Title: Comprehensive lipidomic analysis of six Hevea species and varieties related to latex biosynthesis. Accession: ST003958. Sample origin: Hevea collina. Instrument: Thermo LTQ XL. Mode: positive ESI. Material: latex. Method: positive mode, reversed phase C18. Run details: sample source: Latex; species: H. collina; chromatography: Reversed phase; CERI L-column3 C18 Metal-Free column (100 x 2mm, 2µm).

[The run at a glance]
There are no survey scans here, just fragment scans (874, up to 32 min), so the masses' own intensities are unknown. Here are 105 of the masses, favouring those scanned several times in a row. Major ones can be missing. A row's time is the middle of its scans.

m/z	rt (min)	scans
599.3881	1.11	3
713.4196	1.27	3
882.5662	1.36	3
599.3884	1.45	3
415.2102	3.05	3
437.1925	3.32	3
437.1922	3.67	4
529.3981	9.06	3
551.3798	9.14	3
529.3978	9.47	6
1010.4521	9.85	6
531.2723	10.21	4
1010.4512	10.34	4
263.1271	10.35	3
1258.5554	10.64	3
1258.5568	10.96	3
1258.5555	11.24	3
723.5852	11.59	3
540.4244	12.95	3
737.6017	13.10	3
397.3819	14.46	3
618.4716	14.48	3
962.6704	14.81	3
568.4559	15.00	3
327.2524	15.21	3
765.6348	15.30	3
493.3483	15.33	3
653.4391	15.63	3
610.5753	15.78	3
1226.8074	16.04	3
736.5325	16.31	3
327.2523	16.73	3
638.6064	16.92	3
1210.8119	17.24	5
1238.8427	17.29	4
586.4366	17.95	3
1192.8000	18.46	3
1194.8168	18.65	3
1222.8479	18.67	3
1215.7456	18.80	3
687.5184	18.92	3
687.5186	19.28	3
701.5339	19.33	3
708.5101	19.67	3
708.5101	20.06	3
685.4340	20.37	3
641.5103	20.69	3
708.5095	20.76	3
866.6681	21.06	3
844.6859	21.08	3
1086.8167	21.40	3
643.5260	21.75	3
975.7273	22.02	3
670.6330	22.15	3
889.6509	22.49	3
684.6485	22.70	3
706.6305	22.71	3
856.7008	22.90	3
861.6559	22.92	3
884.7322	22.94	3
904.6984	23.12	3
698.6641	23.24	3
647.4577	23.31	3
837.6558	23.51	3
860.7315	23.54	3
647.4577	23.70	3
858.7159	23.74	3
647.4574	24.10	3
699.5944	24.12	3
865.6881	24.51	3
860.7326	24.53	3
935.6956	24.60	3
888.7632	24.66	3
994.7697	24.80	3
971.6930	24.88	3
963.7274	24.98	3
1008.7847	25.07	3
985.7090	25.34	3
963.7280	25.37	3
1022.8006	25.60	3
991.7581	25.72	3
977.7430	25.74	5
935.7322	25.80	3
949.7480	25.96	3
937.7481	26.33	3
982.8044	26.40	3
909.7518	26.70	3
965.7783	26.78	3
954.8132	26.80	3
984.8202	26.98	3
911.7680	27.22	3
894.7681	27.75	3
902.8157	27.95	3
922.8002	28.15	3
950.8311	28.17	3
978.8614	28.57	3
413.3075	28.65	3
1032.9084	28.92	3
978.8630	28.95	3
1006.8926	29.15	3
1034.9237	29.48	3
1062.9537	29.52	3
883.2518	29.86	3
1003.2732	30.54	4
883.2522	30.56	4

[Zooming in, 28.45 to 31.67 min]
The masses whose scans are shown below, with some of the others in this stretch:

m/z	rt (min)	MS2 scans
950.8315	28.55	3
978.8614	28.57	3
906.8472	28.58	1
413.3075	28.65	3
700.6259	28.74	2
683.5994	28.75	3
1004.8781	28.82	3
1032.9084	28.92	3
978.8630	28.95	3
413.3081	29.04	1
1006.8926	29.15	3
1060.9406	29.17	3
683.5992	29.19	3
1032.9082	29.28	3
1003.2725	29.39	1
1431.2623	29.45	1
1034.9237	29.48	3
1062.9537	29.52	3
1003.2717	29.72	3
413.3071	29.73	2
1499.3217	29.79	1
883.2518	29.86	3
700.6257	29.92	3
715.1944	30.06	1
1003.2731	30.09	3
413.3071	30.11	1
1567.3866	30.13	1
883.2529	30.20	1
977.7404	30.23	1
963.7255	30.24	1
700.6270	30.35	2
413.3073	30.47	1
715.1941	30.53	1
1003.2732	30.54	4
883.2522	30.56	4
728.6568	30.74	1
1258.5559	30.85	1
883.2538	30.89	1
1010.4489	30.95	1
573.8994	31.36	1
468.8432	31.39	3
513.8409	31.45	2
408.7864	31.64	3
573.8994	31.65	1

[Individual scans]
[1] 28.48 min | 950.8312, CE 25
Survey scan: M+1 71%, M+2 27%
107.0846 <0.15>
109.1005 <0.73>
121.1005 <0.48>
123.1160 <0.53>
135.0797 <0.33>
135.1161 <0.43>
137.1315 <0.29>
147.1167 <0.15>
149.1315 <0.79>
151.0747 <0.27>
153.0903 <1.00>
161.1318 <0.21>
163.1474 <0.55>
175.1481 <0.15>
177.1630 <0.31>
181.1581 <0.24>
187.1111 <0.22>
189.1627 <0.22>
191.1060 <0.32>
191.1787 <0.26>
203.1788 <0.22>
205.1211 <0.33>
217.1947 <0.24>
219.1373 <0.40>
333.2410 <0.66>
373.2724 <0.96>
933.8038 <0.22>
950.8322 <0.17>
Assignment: Losses from the precursor: NH3 to 933.8038.

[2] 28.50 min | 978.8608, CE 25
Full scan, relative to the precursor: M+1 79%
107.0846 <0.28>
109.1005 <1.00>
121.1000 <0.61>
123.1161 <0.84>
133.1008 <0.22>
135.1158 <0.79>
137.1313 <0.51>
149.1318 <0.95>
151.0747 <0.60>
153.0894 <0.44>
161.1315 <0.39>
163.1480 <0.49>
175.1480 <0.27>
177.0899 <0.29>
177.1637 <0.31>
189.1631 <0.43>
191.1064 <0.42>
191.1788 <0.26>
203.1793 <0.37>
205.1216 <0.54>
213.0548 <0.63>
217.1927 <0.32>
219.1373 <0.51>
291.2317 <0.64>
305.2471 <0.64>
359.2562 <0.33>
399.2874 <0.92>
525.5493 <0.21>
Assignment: Not annotated.

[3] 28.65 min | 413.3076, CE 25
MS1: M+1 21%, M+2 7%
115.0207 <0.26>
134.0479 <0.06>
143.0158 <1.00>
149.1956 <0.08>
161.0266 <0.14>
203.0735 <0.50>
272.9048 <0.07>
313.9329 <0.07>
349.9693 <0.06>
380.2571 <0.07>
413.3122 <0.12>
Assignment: Tentative composition C24H45O3S+. Possibly formed in the source. (p = 0.76).
Peak formulas, by exact mass:
- 115.0207 C5H7OS+
- 143.0158 C6H7O2S+
- 161.0266 C6H9O3S+
- 203.0735 C9H15O3S+

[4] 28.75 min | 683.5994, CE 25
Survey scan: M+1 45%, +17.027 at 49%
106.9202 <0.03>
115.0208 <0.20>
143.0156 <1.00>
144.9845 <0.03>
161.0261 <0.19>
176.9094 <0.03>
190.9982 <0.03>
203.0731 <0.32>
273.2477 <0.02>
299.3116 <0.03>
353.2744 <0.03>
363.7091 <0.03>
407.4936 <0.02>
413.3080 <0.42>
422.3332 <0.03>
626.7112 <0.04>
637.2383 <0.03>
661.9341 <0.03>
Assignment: Tentatively octadecyl 3-(3-octadecoxy-3-oxopropyl)sulfanylpropanoate, CCCCCCCCCCCCCCCCCCOC(=O)CCSCCC(=O)OCCCCCCCCCCCCCCCCCC or a related isomer (C42H82O4S, [M+H]+). (p = 0.59).
Peak formulas, by exact mass:
- 115.0208 C5H7OS+
- 143.0156 C6H7O2S+
- 161.0261 C6H9O3S+
- 203.0731 C9H15O3S+

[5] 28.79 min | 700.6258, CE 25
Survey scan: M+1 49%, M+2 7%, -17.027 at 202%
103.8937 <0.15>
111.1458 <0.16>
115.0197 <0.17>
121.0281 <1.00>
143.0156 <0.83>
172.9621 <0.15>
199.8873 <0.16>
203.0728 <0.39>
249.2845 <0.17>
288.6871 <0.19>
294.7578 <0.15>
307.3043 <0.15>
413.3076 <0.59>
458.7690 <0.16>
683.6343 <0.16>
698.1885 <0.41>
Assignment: Tentative composition C42H86NO4S+. This ion alone may not settle the call.

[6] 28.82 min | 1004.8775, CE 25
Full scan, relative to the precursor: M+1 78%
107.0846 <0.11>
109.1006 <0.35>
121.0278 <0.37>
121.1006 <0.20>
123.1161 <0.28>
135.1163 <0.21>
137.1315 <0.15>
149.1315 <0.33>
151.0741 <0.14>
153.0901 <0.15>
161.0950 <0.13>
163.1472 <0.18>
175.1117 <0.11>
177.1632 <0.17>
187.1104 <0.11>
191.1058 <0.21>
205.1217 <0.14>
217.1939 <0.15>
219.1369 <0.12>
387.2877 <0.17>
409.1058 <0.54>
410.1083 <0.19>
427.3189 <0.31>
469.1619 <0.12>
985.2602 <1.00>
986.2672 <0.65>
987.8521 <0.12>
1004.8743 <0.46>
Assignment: Unknown.

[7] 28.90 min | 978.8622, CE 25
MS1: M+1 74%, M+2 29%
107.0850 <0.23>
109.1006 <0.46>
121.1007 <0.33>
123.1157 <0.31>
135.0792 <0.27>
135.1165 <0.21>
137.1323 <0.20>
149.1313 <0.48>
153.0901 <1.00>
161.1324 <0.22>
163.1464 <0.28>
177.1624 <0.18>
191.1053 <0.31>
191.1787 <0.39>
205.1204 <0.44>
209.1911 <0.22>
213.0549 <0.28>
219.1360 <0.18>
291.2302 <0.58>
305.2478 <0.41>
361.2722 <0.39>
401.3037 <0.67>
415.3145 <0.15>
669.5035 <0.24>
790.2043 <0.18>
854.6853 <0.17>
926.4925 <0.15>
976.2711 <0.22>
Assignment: No annotation.

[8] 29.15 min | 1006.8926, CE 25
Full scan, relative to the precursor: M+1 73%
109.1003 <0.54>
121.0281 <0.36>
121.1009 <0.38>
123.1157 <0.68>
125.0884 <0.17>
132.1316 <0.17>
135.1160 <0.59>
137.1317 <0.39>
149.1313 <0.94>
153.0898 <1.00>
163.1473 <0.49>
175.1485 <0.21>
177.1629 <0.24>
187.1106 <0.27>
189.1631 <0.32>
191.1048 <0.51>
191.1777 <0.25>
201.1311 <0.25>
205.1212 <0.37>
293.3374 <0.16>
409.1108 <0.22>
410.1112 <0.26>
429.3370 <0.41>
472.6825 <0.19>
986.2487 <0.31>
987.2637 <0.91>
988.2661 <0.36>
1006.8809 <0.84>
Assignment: No confident match or formula.

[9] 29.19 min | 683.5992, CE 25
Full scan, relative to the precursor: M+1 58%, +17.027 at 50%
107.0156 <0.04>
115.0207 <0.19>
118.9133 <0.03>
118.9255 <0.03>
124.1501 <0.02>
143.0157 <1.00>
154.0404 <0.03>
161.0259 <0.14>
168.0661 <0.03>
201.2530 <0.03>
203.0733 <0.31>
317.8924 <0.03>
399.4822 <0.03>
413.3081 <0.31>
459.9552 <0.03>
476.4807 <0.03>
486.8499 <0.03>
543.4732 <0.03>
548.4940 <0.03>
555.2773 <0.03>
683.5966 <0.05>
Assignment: Tentatively octadecyl 3-(3-octadecoxy-3-oxopropyl)sulfanylpropanoate, CCCCCCCCCCCCCCCCCCOC(=O)CCSCCC(=O)OCCCCCCCCCCCCCCCCCC or a related isomer (C42H82O4S, [M+H]+). (p = 0.59).
Peak formulas, by exact mass:
- 107.0156 C3H7O2S+
- 115.0207 C5H7OS+
- 143.0157 C6H7O2S+
- 161.0259 C6H9O3S+
- 203.0733 C9H15O3S+
- 683.5966 C42H83O4S+ (precursor)

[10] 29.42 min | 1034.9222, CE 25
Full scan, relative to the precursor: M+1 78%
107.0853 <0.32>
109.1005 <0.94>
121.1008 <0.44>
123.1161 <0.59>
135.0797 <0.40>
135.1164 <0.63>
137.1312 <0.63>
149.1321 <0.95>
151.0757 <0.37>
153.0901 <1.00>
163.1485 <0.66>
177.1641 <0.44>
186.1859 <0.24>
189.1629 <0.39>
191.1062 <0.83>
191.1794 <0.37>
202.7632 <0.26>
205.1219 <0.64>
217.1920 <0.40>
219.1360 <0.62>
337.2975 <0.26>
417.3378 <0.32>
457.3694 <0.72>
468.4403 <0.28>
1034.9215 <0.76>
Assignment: Unknown.

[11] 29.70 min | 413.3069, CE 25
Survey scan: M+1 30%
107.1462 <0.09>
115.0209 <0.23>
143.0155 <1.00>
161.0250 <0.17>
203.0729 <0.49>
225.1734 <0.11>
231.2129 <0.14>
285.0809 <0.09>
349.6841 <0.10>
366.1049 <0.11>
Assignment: Tentative composition C24H45O3S+. Possibly formed in the source. (p = 0.59).
Peak formulas, by exact mass:
- 115.0209 C5H7OS+
- 143.0155 C6H7O2S+
- 161.0250 C6H9O3S+
- 203.0729 C9H15O3S+
- 231.2129 C14H31S+

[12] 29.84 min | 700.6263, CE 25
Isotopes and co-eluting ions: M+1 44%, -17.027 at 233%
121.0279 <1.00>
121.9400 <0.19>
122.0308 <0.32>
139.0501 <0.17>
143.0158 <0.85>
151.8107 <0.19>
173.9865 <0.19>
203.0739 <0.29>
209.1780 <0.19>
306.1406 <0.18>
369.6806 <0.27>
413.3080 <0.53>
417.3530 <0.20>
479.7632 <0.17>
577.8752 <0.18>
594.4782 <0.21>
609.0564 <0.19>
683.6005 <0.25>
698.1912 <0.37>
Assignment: Tentative composition C42H86NO4S+. This ion alone may not settle the call.

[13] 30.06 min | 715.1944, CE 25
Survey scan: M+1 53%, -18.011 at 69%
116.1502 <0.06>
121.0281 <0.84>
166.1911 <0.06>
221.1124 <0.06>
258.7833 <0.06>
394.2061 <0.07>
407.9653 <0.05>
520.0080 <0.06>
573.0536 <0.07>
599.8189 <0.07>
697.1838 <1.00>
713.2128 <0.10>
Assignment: Candidate ion formulas, none certain: C28H40KN2O17+, score 0.30.

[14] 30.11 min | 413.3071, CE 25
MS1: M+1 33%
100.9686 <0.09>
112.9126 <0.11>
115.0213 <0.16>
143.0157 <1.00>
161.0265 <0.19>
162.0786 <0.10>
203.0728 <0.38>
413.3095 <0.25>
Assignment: Tentative composition C24H45O3S+. Possibly formed in the source. (p = 0.72).
Peak formulas, by exact mass:
- 100.9686 C3HO2S+
- 115.0213 C5H7OS+
- 143.0157 C6H7O2S+
- 161.0265 C6H9O3S+
- 203.0728 C9H15O3S+
- 413.3095 C24H45O3S+ (precursor)

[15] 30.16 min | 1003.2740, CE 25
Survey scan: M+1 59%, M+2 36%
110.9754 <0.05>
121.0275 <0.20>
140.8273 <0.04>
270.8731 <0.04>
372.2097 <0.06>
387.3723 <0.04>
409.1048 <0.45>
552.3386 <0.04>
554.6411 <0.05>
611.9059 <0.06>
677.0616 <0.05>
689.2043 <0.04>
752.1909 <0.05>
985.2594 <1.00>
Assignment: Losses from the precursor: H2O to 985.2594.

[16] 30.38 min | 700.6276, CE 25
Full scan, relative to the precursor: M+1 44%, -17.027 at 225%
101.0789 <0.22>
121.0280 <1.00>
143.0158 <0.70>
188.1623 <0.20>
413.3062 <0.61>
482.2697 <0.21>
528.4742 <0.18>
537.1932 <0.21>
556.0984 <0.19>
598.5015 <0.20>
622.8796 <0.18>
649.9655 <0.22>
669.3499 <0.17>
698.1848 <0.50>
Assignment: Tentative composition C42H86NO4S+. This ion alone may not settle the call. Some main peaks are unassigned, so the spectrum may be mixed.

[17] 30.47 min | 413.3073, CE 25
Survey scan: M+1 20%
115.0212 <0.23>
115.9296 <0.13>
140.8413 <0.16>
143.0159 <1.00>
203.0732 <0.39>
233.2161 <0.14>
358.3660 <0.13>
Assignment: Tentative composition C24H45O3S+. Possibly formed in the source. (p = 0.76).
Peak formulas, by exact mass:
- 115.0212 C5H7OS+
- 143.0159 C6H7O2S+
- 203.0732 C9H15O3S+

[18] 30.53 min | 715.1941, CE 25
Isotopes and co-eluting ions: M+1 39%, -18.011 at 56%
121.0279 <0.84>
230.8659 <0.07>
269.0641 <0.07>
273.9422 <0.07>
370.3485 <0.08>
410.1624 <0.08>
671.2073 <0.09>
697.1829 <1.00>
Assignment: Candidate ion formulas, none certain: C28H40KN2O17+, score 0.85. The first would be C28H40N2O17 as [M+K]+. Assuming C28H40KN2O17+: assigned ions: 697.1829 C28H38KN2O16+, 269.0641 C12H13O7+, 121.0279 C7H5O2+.

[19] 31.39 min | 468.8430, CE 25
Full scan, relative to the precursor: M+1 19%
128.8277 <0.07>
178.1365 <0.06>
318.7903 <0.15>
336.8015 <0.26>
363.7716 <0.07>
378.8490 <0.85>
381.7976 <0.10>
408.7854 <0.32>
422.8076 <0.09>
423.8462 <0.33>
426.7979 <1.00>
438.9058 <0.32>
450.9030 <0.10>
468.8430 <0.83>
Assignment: Likely inorganic or metal-containing ion. (p = 0.80)

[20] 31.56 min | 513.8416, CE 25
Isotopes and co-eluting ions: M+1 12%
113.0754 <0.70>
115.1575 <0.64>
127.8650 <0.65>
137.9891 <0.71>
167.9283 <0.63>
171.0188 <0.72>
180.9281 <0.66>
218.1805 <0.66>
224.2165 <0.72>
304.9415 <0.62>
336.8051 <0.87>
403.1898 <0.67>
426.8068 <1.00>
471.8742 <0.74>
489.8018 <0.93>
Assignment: Likely inorganic or metal-containing ion. A better scan would help confirm this. (p = 0.78)

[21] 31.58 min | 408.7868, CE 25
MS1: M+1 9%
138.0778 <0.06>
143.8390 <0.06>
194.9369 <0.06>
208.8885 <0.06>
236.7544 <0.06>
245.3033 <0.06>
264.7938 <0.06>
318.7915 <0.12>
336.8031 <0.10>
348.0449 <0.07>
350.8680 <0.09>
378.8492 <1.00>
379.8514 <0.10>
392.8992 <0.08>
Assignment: Likely inorganic or metal-containing ion. (p = 0.65)

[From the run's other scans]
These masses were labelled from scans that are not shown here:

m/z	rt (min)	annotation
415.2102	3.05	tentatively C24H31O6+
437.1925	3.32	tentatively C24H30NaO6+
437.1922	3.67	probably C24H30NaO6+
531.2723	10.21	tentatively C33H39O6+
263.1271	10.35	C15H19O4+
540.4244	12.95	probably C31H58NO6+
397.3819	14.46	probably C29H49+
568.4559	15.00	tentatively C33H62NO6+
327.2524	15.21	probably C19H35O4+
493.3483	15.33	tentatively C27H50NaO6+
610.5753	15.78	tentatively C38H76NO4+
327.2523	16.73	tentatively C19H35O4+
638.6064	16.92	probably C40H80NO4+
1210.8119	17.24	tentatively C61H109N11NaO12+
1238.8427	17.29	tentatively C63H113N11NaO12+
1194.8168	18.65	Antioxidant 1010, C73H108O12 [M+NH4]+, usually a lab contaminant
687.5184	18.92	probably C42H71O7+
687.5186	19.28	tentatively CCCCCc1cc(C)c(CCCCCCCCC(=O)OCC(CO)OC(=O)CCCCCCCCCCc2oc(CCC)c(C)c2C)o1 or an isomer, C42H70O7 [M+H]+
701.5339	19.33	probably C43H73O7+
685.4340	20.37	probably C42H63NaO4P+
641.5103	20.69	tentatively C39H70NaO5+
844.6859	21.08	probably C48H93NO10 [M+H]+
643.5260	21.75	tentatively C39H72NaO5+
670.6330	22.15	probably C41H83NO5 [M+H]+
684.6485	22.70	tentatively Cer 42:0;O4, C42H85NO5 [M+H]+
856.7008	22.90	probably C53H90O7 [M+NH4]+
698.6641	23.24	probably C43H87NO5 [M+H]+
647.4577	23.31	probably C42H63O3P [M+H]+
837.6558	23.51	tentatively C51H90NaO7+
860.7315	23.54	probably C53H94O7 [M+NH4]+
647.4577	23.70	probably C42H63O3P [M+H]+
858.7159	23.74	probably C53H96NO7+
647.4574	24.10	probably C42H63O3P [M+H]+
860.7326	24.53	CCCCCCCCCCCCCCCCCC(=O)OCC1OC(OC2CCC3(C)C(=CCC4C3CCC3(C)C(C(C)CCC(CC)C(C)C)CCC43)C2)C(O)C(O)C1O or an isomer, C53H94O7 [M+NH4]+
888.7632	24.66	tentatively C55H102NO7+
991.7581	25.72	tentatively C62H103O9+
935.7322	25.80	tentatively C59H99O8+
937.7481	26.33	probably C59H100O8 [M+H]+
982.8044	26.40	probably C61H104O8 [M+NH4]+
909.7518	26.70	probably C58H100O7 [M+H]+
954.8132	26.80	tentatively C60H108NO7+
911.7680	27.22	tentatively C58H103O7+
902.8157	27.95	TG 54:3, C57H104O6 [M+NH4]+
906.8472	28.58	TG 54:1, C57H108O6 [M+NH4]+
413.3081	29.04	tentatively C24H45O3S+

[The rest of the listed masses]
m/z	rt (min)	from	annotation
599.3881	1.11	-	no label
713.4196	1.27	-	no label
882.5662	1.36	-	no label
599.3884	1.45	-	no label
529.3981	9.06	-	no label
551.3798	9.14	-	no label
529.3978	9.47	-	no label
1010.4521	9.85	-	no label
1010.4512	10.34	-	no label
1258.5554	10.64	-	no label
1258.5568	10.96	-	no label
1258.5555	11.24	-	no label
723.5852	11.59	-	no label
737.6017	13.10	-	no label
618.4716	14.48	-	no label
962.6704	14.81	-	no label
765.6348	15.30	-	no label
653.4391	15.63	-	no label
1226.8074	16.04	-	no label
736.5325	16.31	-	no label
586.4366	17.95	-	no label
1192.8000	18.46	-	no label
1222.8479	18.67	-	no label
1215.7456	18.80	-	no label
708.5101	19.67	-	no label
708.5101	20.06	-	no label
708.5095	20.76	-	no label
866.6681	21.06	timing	probably [M+Na]+ of the molecule that gives 844.6859 (C48H93NO10)
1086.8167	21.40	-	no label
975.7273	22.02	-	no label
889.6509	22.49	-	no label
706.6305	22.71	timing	probably [M+Na]+ of the molecule that gives 684.6485 (tentatively Cer 42:0;O4)
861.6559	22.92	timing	probably [M+Na]+ of the molecule that gives 856.7008 (C53H90O7)
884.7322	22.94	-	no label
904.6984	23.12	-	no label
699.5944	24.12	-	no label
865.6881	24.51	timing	probably [M+Na]+ of the molecule that gives 860.7326 (C53H94O7)
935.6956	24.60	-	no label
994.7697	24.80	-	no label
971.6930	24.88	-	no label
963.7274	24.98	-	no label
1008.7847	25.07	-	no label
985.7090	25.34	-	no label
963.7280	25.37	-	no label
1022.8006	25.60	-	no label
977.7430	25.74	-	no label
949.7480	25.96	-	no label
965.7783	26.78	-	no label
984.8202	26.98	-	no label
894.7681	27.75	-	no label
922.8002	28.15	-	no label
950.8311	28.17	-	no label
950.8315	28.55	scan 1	no label
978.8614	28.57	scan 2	no label
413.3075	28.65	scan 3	tentatively C24H45O3S+
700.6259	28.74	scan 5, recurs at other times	tentatively C42H86NO4S+ (perhaps background, or a peak's tail)
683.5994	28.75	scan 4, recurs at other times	tentatively octadecyl 3-(3-octadecoxy-3-oxopropyl)sulfanylpropanoate or an isomer, C42H82O4S [M+H]+, usually a lab contaminant (perhaps background, or a peak's tail)
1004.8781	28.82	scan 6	no label
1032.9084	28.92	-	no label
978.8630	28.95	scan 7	no label
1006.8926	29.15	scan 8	no label
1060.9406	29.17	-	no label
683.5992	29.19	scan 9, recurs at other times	tentatively octadecyl 3-(3-octadecoxy-3-oxopropyl)sulfanylpropanoate or an isomer, C42H82O4S [M+H]+, usually a lab contaminant (perhaps background, or a peak's tail)
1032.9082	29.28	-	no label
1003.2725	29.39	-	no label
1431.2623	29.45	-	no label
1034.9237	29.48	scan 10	no label
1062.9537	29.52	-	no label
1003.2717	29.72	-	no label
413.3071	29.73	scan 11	tentatively C24H45O3S+
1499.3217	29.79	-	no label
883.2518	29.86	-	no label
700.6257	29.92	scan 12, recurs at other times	tentatively C42H86NO4S+ (perhaps background, or a peak's tail)
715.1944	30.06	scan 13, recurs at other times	no label (perhaps background, or a peak's tail)
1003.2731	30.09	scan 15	no label
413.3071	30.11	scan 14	tentatively C24H45O3S+
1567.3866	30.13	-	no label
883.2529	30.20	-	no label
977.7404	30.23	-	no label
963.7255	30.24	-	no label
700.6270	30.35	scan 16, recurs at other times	tentatively C42H86NO4S+ (the spectrum may be mixed) (perhaps background, or a peak's tail)
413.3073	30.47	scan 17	tentatively C24H45O3S+
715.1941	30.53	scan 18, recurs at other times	no label (perhaps background, or a peak's tail)
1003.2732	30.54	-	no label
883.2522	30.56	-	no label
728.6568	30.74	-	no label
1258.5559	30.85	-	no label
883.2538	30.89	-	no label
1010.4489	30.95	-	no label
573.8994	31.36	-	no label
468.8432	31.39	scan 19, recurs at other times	probably an inorganic or metal-containing ion (perhaps background, or a peak's tail)
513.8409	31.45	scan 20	probably an inorganic or metal-containing ion
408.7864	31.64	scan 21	probably an inorganic or metal-containing ion
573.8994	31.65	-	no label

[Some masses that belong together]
- At 21.08 min, 2 masses probably come from one molecule, C48H93NO10: 844.6859 [M+H]+ and 866.6681 [M+Na]+.
- At 22.70 min, 2 masses probably come from one molecule, tentatively Cer 42:0;O4 (C42H85NO5): 684.6485 [M+H]+ and 706.6305 [M+Na]+.
- At 22.90 min, 2 masses probably come from one molecule, C53H90O7: 856.7008 [M+NH4]+ and 861.6559 [M+Na]+.
- At 24.53 min, 2 masses probably come from one molecule, CCCCCCCCCCCCCCCCCC(=O)OCC1OC(OC2CCC3(C)C(=CCC4C3CCC3(C)C(C(C)CCC(CC)C(C)C)CCC43)C2)C(O)C(O)C1O or an isomer (C53H94O7): 860.7326 [M+NH4]+ and 865.6881 [M+Na]+.